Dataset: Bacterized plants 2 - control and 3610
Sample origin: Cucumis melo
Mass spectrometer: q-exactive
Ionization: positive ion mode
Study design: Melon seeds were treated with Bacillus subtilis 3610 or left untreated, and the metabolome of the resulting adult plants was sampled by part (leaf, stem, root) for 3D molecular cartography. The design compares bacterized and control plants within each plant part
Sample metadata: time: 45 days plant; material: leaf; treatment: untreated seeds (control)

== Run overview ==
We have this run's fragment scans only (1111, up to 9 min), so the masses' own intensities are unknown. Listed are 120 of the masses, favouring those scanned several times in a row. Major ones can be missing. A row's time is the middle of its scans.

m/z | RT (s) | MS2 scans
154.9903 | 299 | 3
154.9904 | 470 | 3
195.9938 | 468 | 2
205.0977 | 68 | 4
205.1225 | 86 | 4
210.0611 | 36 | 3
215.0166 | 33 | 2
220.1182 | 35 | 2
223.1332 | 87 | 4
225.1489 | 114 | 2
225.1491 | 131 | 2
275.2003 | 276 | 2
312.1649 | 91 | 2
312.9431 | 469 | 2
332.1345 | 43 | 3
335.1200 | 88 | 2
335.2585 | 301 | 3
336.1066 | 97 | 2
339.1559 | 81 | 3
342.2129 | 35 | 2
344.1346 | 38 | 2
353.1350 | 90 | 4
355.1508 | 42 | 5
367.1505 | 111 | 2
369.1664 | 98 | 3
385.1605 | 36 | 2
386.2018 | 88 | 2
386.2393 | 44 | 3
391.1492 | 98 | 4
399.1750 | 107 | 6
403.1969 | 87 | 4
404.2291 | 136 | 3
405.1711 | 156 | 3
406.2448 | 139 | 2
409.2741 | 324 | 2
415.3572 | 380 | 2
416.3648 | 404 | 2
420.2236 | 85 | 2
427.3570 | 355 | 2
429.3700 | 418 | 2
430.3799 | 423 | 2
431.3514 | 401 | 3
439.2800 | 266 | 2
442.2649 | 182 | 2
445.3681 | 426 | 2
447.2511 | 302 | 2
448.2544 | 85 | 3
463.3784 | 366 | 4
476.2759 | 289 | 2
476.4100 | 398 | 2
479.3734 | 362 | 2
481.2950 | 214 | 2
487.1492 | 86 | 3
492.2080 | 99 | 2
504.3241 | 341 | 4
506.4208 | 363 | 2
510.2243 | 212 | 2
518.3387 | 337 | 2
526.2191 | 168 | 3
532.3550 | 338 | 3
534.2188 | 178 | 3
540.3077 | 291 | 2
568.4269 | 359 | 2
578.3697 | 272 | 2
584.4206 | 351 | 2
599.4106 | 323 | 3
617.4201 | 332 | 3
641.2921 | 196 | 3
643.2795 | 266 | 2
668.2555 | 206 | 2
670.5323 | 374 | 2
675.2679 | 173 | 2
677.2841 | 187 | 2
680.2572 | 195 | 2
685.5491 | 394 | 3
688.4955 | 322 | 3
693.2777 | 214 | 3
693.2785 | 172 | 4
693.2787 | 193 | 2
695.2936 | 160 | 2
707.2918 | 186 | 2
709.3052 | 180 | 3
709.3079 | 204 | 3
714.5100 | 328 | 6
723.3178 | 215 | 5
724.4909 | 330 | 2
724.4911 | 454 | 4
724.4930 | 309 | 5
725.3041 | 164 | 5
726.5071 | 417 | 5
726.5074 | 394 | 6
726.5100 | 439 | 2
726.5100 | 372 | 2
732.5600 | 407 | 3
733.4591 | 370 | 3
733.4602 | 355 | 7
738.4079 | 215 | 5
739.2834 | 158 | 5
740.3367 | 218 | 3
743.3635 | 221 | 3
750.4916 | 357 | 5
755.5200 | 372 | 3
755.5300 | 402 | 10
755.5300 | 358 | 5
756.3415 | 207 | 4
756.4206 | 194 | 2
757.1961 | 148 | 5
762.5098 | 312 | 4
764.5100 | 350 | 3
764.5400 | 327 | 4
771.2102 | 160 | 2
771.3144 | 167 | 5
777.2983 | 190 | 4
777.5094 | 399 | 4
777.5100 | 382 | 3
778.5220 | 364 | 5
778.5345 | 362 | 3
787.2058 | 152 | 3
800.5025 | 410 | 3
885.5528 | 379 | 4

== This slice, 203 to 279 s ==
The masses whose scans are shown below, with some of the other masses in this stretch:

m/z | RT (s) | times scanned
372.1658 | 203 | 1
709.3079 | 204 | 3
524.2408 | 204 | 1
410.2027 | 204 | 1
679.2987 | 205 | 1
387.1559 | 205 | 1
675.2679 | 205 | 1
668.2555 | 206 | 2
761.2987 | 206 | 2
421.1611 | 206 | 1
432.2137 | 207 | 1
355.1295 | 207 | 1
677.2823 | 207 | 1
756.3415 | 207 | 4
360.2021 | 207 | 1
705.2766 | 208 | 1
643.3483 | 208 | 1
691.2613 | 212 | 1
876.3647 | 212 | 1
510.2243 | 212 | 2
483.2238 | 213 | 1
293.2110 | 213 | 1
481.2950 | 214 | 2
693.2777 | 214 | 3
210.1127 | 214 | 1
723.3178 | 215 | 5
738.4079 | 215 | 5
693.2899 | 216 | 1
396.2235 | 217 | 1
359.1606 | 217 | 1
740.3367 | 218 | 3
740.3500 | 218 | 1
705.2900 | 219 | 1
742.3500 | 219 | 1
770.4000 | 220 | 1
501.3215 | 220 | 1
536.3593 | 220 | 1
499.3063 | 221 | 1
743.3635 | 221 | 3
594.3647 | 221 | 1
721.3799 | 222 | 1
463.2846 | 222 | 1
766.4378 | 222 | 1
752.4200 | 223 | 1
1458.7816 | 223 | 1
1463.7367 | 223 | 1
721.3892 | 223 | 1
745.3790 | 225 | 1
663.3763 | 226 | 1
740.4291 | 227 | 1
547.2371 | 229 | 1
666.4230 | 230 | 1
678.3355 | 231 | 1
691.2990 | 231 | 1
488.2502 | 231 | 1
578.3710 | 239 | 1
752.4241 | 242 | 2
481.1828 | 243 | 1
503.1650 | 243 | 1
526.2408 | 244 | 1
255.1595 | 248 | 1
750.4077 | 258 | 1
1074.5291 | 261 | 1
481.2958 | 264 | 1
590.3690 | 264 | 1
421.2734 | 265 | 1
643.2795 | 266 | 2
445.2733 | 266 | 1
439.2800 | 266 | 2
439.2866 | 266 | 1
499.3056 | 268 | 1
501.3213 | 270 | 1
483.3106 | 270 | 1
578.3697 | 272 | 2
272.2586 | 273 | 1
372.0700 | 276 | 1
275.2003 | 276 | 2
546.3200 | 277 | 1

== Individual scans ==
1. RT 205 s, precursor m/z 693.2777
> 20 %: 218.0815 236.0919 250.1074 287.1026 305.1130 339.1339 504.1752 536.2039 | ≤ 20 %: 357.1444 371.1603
Best ion formula, uncertain: C35H41N4O11+. This ion alone may not settle the call. Estimated probability 0.82.
Peak assignments:
  218.0815 C12H12NO3+
  236.0919 C12H14NO4+
  250.1074 C13H16NO4+
  287.1026 C15H15N2O4+
  305.1130 C15H17N2O5+
  339.1339 C19H19N2O4+
  357.1444 C19H21N2O5+
  371.1603 C20H23N2O5+
  504.1752 C27H26N3O7+
  536.2039 C28H30N3O8+

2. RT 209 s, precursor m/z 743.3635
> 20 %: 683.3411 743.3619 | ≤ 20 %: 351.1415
Ion C38H56NaO13+, likely [M+Na]+ of C38H56O13; structure open. Estimated probability 0.80. Class: Steroids and steroid derivatives.
Peak assignments:
  351.1415 C16H24NaO7+
  683.3411 C36H52NaO11+ (loss of C2H4O2)
  743.3619 C38H56NaO13+ precursor

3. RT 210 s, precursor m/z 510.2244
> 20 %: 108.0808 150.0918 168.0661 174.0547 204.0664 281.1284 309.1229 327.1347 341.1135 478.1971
Best ion formula, uncertain: C27H32N3O7+. Estimated probability 0.85.
Peak assignments:
  108.0808 C7H10N+
  150.0918 C9H12NO+
  168.0661 C8H10NO3+
  174.0547 C10H8NO2+
  204.0664 C11H10NO3+
  281.1284 C17H17N2O2+
  309.1229 C18H17N2O3+
  327.1347 C18H19N2O4+
  341.1135 C18H17N2O5+
  478.1971 C26H28N3O6+ (loss of CH4O)

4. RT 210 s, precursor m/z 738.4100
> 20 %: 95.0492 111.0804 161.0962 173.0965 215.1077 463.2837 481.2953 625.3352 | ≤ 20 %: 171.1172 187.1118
Formula C38H56O13, ion [M+NH4]+. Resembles Cucurbitacin B 2-O-beta-D-glucoside (CC(=O)OC(C)(C)C=CC(=O)C(C)(O)C1C(O)CC2(C)C3CC=C4C(CC(OC5OC(CO)C(O)C(O)C5O)C(=O)C4(C)C)C3(C)C(=O)CC12C) but not peak for peak; possibly an isomer.
Peak assignments:
  95.0492 C6H7O+
  111.0804 C7H11O+
  161.0962 C11H13O+
  171.1172 C13H15+
  187.1118 C13H15O+
  481.2953 C30H41O5+

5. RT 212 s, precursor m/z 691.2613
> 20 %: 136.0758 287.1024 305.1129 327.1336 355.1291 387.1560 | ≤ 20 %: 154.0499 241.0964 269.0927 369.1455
Best ion formula, uncertain: C35H39N4O11+. Estimated probability 0.68.
Peak assignments:
  136.0758 C8H10NO+
  154.0499 C7H8NO3+
  241.0964 C14H13N2O2+
  269.0927 C15H13N2O3+
  287.1024 C15H15N2O4+
  305.1129 C15H17N2O5+
  327.1336 C18H19N2O4+
  355.1291 C19H19N2O5+
  369.1455 C20H21N2O5+
  387.1560 C20H23N2O6+

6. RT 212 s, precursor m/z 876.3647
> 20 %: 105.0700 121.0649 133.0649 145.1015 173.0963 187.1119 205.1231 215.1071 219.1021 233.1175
Fragments with one fitting formula: 145.1015 C11H13+, 121.0649 C8H9O+, 105.0700 C8H9+.

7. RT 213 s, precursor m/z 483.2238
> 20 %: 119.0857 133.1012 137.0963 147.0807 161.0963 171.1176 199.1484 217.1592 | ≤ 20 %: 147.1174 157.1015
Candidate ion formulas, none certain: C24H35O10+, score 0.79. The first would be C24H34O10 as [M+H]+. Assuming C24H35O10+: peaks explained: 217.1592 C15H21O+, 199.1484 C15H19+, 171.1176 C13H15+, 161.0963 C11H13O+, 157.1015 C12H13+, 147.1174 C11H15+, 147.0807 C10H11O+, 137.0963 C9H13O+, 133.1012 C10H13+, 119.0857 C9H11+.

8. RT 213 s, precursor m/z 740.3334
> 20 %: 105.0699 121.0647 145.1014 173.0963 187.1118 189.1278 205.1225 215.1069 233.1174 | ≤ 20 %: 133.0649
Candidate ion formulas, none certain: C32H54NO18+, score 0.87. The first would be C32H50O18 as [M+NH4]+. Assuming C32H54NO18+: fragment formulas: 233.1174 C14H17O3+, 215.1069 C14H15O2+, 205.1225 C13H17O2+, 189.1278 C13H17O+, 187.1118 C13H15O+, 173.0963 C12H13O+, 145.1014 C11H13+, 133.0649 C9H9O+, 121.0647 C8H9O+, 105.0699 C8H9+.

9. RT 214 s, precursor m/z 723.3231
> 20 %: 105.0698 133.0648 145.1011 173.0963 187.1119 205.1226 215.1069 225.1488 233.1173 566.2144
Fragments with one fitting formula: 145.1011 C11H13+, 105.0698 C8H9+.

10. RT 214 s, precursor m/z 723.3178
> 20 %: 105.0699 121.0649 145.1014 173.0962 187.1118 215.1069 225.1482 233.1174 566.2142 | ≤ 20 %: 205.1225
Fragments with one fitting formula: 145.1014 C11H13+, 121.0649 C8H9O+, 105.0699 C8H9+.

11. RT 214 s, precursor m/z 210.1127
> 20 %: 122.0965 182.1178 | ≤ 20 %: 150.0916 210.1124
Ion C11H16NO3+, likely [M+H]+ of C11H15NO3; structure open. Estimated probability 1.00.
Peak assignments:
  122.0965 C8H12N+ (loss of C3H4O3)
  150.0916 C9H12NO+ (loss of C2H4O2)
  182.1178 C10H16NO2+ (loss of CO)
  210.1124 C11H16NO3+ precursor
Candidates for C11H15NO3 [M+H]+, with the chance of each:
  methyl 2-(3-formyl-2,5-dimethylpyrrol-1-yl)propanoate, COC(=O)C(C)n1c(C)cc(C=O)c1C 0.11
  2-(5-formyl-2,4-dimethyl-1H-pyrrol-3-yl)ethyl acetate, CC(=O)OCCc1c(C)[nH]c(C=O)c1C 0.03
  not listed 0.86

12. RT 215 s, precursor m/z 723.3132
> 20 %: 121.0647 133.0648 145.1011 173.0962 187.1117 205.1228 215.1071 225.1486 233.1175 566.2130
Fragments with one fitting formula: 145.1011 C11H13+, 121.0647 C8H9O+. Candidate ion formulas, none certain: C38H47N2O12+, score 0.17.

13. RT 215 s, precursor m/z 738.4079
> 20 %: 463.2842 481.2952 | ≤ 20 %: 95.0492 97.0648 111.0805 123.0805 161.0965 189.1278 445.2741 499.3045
Level 3: C38H56O13 | [M+NH4]+ | Cucurbitacin B 2-O-beta-D-glucoside or isomer | C1C(O)C(C(C)(O)C(=O)C=CC(C)(C)OC(C)=O)C2(C)CC(=O)C3(C)C4CC(OC5OC(CO)C(O)C(O)C5O)C(=O)C(C)(C)C4=CCC3C12C. Belongs to Lipids and lipid-like molecules / Steroids and steroid derivatives.
Peak assignments:
  95.0492 C6H7O+
  97.0648 C6H9O+
  111.0805 C7H11O+
  123.0805 C8H11O+
  161.0965 C11H13O+
  189.1278 C13H17O+
  481.2952 C30H41O5+

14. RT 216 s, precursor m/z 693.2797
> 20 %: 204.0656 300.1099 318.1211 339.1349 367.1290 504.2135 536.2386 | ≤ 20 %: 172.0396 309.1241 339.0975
Unknown.

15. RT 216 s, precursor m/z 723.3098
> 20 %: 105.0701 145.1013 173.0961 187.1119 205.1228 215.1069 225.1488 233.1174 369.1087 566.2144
Fragments with one fitting formula: 145.1013 C11H13+, 105.0701 C8H9+.

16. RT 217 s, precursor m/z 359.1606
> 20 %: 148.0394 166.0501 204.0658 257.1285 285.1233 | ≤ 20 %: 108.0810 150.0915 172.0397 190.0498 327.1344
Ion C19H23N2O5+, likely [M+H]+ of C19H22N2O5; structure open. Estimated probability 0.93.
Peak assignments:
  108.0810 C7H10N+
  148.0394 C8H6NO2+
  150.0915 C9H12NO+
  166.0501 C8H8NO3+
  172.0397 C10H6NO2+
  190.0498 C10H8NO3+
  204.0658 C11H10NO3+
  257.1285 C15H17N2O2+
  285.1233 C16H17N2O3+ (loss of C3H6O2)
  327.1344 C18H19N2O4+ (loss of CH4O)

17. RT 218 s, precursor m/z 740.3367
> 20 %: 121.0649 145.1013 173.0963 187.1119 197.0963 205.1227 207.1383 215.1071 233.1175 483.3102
Candidate ion formulas, none certain: C32H54NO18+, score 0.51. The first would be C32H50O18 as [M+NH4]+. Assuming C32H54NO18+: fragment formulas: 483.3102 C30H43O5+, 233.1175 C14H17O3+, 215.1071 C14H15O2+, 207.1383 C13H19O2+, 205.1227 C13H17O2+, 197.0963 C14H13O+, 187.1119 C13H15O+, 173.0963 C12H13O+, 145.1013 C11H13+, 121.0649 C8H9O+.

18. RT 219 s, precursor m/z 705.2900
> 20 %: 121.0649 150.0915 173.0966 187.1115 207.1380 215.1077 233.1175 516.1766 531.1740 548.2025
Fragments with one fitting formula: 150.0915 C9H12NO+, 121.0649 C8H9O+.

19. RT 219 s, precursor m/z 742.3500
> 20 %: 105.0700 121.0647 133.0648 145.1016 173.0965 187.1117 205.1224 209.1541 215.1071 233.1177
Precursor ion composition C32H56NO18+; no structure assigned.
Peak assignments:
  105.0700 C8H9+
  121.0647 C8H9O+
  133.0648 C9H9O+
  145.1016 C11H13+
  173.0965 C12H13O+
  187.1117 C13H15O+
  205.1224 C13H17O2+
  209.1541 C13H21O2+
  215.1071 C14H15O2+
  233.1177 C14H17O3+

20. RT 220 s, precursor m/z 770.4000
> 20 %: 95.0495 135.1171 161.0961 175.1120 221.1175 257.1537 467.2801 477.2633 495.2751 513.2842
Ion C38H60NO15+, likely [M+NH4]+ of C38H56O15; structure open. Estimated probability 0.88.
Peak assignments:
  95.0495 C6H7O+
  135.1171 C10H15+
  161.0961 C11H13O+
  175.1120 C12H15O+
  221.1175 C13H17O3+
  257.1537 C17H21O2+
  467.2801 C29H39O5+
  513.2842 C30H41O7+

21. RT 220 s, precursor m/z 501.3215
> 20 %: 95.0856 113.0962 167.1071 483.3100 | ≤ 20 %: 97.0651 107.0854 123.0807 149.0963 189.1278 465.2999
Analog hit: 3-Epi-Isocucurbitacin D | CC(C)(O)C=CC(=O)C(C)(O)C1C(O)CC2(C)C3CC=C4C(CC(=O)C(O)C4(C)C)C3(C)C(=O)CC12C | [M+H-H2O]+ | delta +2.0157 | +H2. Ion formula C30H45O6+. The formula is firmer than the structure.
Peak assignments:
  95.0856 C7H11+
  97.0651 C6H9O+
  107.0854 C8H11+
  113.0962 C7H13O+
  123.0807 C8H11O+
  149.0963 C10H13O+
  167.1071 C10H15O2+
  189.1278 C13H17O+
  465.2999 C30H41O4+ (loss of 2 H2O)
  483.3100 C30H43O5+ (loss of H2O)

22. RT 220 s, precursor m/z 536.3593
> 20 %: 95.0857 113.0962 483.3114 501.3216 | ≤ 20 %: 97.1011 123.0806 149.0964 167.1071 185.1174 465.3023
[M+NH4]+ of C30H46O7; best candidate, uncertain: Cucurbitacin R, CC(C)(O)CCC(=O)C(C)(O)C1C(O)CC2(C)C3CC=C4C(CC(O)C(=O)C4(C)C)C3(C)C(=O)CC12C. Estimated probability 0.55. Class: Steroids and steroid derivatives.
Peak assignments:
  95.0857 C7H11+
  97.1011 C7H13+
  113.0962 C7H13O+
  123.0806 C8H11O+
  149.0964 C10H13O+
  167.1071 C10H15O2+
  185.1174 C10H17O3+
  483.3114 C30H43O5+ (loss of 2 H2O + NH3)
  501.3216 C30H45O6+ (loss of H2O + NH3)
Candidates for C30H46O7 [M+NH4]+, with the chance of each:
  Cucurbitacin R, CC(C)(O)CCC(=O)C(C)(O)C1C(O)CC2(C)C3CC=C4C(CC(O)C(=O)C4(C)C)C3(C)C(=O)CC12C 0.55
  not listed 0.45

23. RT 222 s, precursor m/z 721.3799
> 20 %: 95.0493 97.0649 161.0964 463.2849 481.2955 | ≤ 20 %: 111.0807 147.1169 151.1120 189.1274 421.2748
This mass peaks at the same time as that of scan 2, and together they fit one molecule, C38H56O13, as [M+Na]+ there and [M+H]+ here. Level 2: Cucurbitacin B 2-O-beta-D-glucoside | C38H56O13 | [M+H]+ | C1C(OC2OC(CO)C(O)C(O)C2O)C(=O)C(C)(C)C2=CCC3C(C)(C(=O)CC4(C)C(C(C)(O)C(=O)C=CC(C)(C)OC(C)=O)C(O)CC34C)C12 No standard was run, so an isomer is possible. Class: Lipids and lipid-like molecules > Steroids and steroid derivatives.
Peak assignments:
  95.0493 C6H7O+
  97.0649 C6H9O+
  111.0807 C7H11O+
  147.1169 C11H15+
  151.1120 C10H15O+
  161.0964 C11H13O+
  189.1274 C13H17O+
  421.2748 C28H37O3+
  463.2849 C30H39O4+
  481.2955 C30H41O5+

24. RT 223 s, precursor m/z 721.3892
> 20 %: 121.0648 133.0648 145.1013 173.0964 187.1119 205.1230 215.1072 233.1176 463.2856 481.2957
Fragments with one fitting formula: 145.1013 C11H13+, 121.0648 C8H9O+. Candidate ion formulas, none certain: C49H53O5+, score 0.11.

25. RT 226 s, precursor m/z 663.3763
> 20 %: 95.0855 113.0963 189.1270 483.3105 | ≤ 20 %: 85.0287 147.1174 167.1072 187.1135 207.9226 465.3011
Composition C36H55O11+; not identified further. Estimated probability 1.00. Class: Steroids and steroid derivatives.
Peak assignments:
  85.0287 C4H5O2+
  95.0855 C7H11+
  113.0963 C7H13O+
  147.1174 C11H15+
  167.1072 C10H15O2+
  189.1270 C13H17O+
  465.3011 C30H41O4+
  483.3105 C30H43O5+

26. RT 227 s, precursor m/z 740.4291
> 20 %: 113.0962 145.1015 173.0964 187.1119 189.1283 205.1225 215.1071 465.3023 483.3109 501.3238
Fragments with one fitting formula: 145.1015 C11H13+, 113.0962 C7H13O+.

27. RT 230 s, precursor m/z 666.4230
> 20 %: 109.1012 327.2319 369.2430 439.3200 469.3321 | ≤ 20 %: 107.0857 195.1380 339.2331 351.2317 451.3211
Ion C36H60NO10+, likely [M+NH4]+ of C36H56O10; structure open. Estimated probability 0.92.
Peak assignments:
  107.0857 C8H11+
  109.1012 C8H13+
  195.1380 C12H19O2+
  327.2319 C22H31O2+
  339.2331 C23H31O2+
  351.2317 C24H31O2+
  369.2430 C24H33O3+
  439.3200 C29H43O3+
  469.3321 C30H45O4+

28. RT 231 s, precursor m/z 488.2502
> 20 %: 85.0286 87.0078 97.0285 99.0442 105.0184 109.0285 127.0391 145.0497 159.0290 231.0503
Ion C23H38NO10+, likely [M+NH4]+ of C23H34O10; structure open. Estimated probability 0.90.
Peak assignments:
  85.0286 C4H5O2+
  87.0078 C3H3O3+
  97.0285 C5H5O2+
  99.0442 C5H7O2+
  105.0184 C3H5O4+
  109.0285 C6H5O2+
  127.0391 C6H7O3+
  145.0497 C6H9O4+
  159.0290 C6H7O5+
  231.0503 C9H11O7+
Candidates for C23H34O10 [M+NH4]+, with the chance of each:
  CC(C)(C)c1cc(OC2OC(COC(=O)CC(=O)O)C(O)C(O)C2O)cc(C(C)(C)C)c1O (in silico) 0.10
  not listed 0.90

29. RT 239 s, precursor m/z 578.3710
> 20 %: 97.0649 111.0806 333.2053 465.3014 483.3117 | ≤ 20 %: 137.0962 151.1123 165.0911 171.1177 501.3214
Tentative: Cucurbitacin q1 (C32H48O8, [M+NH4]+), CC(=O)OC(C)(C)C=CC(=O)C(C)(O)C1C(O)CC2(C)C3CC=C4C(CC(O)C(O)C4(C)C)C3(C)C(=O)CC12C, or a close isomer.
Peak assignments:
  97.0649 C6H9O+
  111.0806 C7H11O+
  137.0962 C9H13O+
  151.1123 C10H15O+
  171.1177 C13H15+
  333.2053 C20H29O4+
  465.3014 C30H41O4+
  483.3117 C30H43O5+
  501.3214 C30H45O6+ (loss of C2H7NO2)

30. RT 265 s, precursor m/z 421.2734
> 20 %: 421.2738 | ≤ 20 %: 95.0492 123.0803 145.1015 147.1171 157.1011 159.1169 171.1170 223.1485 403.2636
Composition C28H37O3+; not identified further. Estimated probability 0.99.
Peak assignments:
  95.0492 C6H7O+
  123.0803 C8H11O+
  145.1015 C11H13+
  147.1171 C11H15+
  157.1011 C12H13+
  159.1169 C12H15+
  171.1170 C13H15+
  223.1485 C17H19+
  403.2636 C28H35O2+ (loss of H2O)
  421.2738 C28H37O3+ precursor

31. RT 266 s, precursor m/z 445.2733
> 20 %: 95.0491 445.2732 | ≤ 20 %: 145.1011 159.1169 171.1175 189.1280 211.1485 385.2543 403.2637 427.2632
Best ion formula, uncertain: C30H37O3+. This ion alone may not settle the call. Estimated probability 0.75.
Peak assignments:
  95.0491 C6H7O+
  145.1011 C11H13+
  159.1169 C12H15+
  171.1175 C13H15+
  189.1280 C13H17O+
  211.1485 C16H19+
  385.2543 C28H33O+ (loss of C2H4O2)
  403.2637 C28H35O2+ (loss of C2H2O)
  427.2632 C30H35O2+ (loss of H2O)
  445.2732 C30H37O3+ precursor

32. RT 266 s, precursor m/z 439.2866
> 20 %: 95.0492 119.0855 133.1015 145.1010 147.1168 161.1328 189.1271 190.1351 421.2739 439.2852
Composition C28H39O4+; not identified further. Estimated probability 0.98. Class: Steroids and steroid derivatives.
Peak assignments:
  95.0492 C6H7O+
  119.0855 C9H11+
  133.1015 C10H13+
  145.1010 C11H13+
  147.1168 C11H15+
  161.1328 C12H17+
  189.1271 C13H17O+
  190.1351 C13H18O+•
  421.2739 C28H37O3+ (loss of H2O)
  439.2852 C28H39O4+ precursor

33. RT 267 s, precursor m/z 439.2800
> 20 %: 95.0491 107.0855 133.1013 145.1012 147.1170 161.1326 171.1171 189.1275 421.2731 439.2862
Candidate ion formulas, none certain: C23H39N2O6+, score 0.80. The first would be C23H38N2O6 as [M+H]+. Assuming C23H39N2O6+: fragments: 189.1275 C13H17O+, 171.1171 C13H15+, 161.1326 C12H17+, 147.1170 C11H15+, 145.1012 C11H13+, 133.1013 C10H13+, 107.0855 C8H11+, 95.0491 C6H7O+.

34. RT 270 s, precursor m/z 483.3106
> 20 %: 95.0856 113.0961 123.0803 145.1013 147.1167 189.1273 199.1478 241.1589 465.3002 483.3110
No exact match. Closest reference: Cucurbitacin D, CC(C)(O)C=CC(=O)C(C)(O)C1C(O)CC2(C)C3CC=C4C(CC(O)C(=O)C4(C)C)C3(C)C(=O)CC12C ([M+H-2H2O]+ 481.2949), shifted by +2.0157 (+H2). Ion formula C30H43O5+. Treat the relationship as a lead only.
Peak assignments:
  95.0856 C7H11+
  113.0961 C7H13O+
  123.0803 C8H11O+
  145.1013 C11H13+
  147.1167 C11H15+
  189.1273 C13H17O+
  199.1478 C15H19+
  241.1589 C17H21O+
  465.3002 C30H41O4+ (loss of H2O)
  483.3110 C30H43O5+ precursor

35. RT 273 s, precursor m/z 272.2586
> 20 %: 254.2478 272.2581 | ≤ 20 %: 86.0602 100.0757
Ion C16H34NO2+, likely [M+H]+ of C16H33NO2; structure open. Estimated probability 0.81.
Peak assignments:
  86.0602 C4H8NO+
  100.0757 C5H10NO+
  254.2478 C16H32NO+ (loss of H2O)
  272.2581 C16H34NO2+ precursor
Candidates for C16H33NO2 [M+H]+, with the chance of each:
  CCCCCCCCCCCCN1CCOC(O)C1 (in silico) 0.11
  not listed 0.89

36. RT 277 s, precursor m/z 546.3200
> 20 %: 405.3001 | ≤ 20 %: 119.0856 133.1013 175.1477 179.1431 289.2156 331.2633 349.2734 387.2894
Composition C27H49NO8P+; not identified further. Estimated probability 0.99. Class: Glycerophospholipids.
Peak assignments:
  119.0856 C9H11+
  133.1013 C10H13+
  175.1477 C13H19+
  179.1431 C12H19O+
  289.2156 C19H29O2+
  331.2633 C22H35O2+
  349.2734 C22H37O3+
  387.2894 C25H39O3+
  405.3001 C25H41O4+

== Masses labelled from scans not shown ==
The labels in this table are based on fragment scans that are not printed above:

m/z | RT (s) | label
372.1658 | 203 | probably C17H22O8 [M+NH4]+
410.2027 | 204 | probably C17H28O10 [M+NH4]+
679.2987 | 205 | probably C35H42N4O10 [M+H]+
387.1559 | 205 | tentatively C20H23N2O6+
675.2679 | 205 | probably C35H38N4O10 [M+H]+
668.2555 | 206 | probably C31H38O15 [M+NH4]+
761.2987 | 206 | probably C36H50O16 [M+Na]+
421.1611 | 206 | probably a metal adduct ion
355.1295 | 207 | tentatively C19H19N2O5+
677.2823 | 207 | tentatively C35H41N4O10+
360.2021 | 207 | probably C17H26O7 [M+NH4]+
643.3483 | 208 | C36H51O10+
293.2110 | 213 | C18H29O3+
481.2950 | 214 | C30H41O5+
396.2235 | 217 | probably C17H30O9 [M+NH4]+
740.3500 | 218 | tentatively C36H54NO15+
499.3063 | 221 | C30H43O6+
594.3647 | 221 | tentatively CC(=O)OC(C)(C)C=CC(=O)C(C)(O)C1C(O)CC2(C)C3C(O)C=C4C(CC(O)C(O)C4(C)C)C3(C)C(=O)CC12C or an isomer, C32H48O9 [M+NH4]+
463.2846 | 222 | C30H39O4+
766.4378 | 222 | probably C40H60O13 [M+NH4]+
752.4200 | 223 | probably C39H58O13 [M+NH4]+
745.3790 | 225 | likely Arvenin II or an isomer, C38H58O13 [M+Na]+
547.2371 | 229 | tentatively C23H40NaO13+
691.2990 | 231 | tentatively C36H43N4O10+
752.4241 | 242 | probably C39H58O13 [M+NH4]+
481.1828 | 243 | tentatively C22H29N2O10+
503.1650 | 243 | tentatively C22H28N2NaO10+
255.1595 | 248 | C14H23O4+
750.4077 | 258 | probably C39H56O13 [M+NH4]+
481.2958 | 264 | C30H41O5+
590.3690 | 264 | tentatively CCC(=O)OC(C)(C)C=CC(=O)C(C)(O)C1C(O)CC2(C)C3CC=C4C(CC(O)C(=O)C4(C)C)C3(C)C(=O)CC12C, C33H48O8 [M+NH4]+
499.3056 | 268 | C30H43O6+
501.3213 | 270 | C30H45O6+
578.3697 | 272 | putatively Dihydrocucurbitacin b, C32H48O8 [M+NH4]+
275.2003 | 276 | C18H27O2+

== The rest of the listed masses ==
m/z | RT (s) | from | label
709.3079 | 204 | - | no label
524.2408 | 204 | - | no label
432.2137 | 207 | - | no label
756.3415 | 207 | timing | probably [M+NH4]+ of the molecule that gives 761.2987 (C36H50O16)
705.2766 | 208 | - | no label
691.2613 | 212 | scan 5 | tentatively C35H39N4O11+
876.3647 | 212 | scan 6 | no label
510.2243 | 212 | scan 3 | tentatively C27H32N3O7+
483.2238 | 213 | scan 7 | no label
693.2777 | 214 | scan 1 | tentatively C35H41N4O11+
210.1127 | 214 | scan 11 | probably C11H15NO3 [M+H]+
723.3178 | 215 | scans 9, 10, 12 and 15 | no label
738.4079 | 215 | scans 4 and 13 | tentatively Cucurbitacin B 2-O-beta-D-glucoside or an isomer, C38H56O13 [M+NH4]+
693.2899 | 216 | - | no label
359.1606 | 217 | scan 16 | probably C19H22N2O5 [M+H]+
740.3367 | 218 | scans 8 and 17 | no label
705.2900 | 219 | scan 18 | no label
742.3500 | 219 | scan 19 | C32H56NO18+
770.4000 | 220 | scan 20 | probably C38H56O15 [M+NH4]+
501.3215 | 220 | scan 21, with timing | probably [M+H-H2O]+ of the molecule that gives 536.3593 (tentatively Cucurbitacin R)
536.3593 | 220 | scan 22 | tentatively Cucurbitacin R, C30H46O7 [M+NH4]+
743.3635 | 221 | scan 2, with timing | probably [M+Na]+ of the molecule that gives 721.3799 (putatively Cucurbitacin B 2-O-beta-D-glucoside or an isomer)
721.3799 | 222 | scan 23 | putatively Cucurbitacin B 2-O-beta-D-glucoside or an isomer, C38H56O13 [M+H]+
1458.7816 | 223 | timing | probably [2M+NH4]+ of the molecule that gives 721.3799 (putatively Cucurbitacin B 2-O-beta-D-glucoside or an isomer)
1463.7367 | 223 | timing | probably [2M+Na]+ of the molecule that gives 721.3799 (putatively Cucurbitacin B 2-O-beta-D-glucoside or an isomer)
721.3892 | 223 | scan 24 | no label
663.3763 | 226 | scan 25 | C36H55O11+
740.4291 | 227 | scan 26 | no label
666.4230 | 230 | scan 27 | probably C36H56O10 [M+NH4]+
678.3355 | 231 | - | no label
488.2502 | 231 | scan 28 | probably C23H34O10 [M+NH4]+
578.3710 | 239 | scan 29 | tentatively Cucurbitacin q1 or an isomer, C32H48O8 [M+NH4]+
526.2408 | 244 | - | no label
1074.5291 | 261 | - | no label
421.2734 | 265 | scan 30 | C28H37O3+
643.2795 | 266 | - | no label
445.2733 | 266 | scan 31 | tentatively C30H37O3+
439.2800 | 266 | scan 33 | no label
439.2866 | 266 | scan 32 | C28H39O4+
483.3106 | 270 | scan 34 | C30H43O5+
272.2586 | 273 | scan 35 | probably C16H33NO2 [M+H]+
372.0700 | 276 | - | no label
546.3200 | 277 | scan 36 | C27H49NO8P+

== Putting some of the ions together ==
- At 206 s, 2 masses probably come from one molecule, C36H50O16: 761.2987 [M+Na]+ and 756.3415 [M+NH4]+.
- At 220 s, 2 masses probably come from one molecule, tentatively Cucurbitacin R (C30H46O7): 536.3593 [M+NH4]+ and 501.3215 [M+H-H2O]+.
- At 222 s, 4 masses probably come from one molecule, putatively Cucurbitacin B 2-O-beta-D-glucoside or an isomer (C38H56O13): 721.3799 [M+H]+, 743.3635 [M+Na]+, 1463.7367 [2M+Na]+ and 1458.7816 [2M+NH4]+.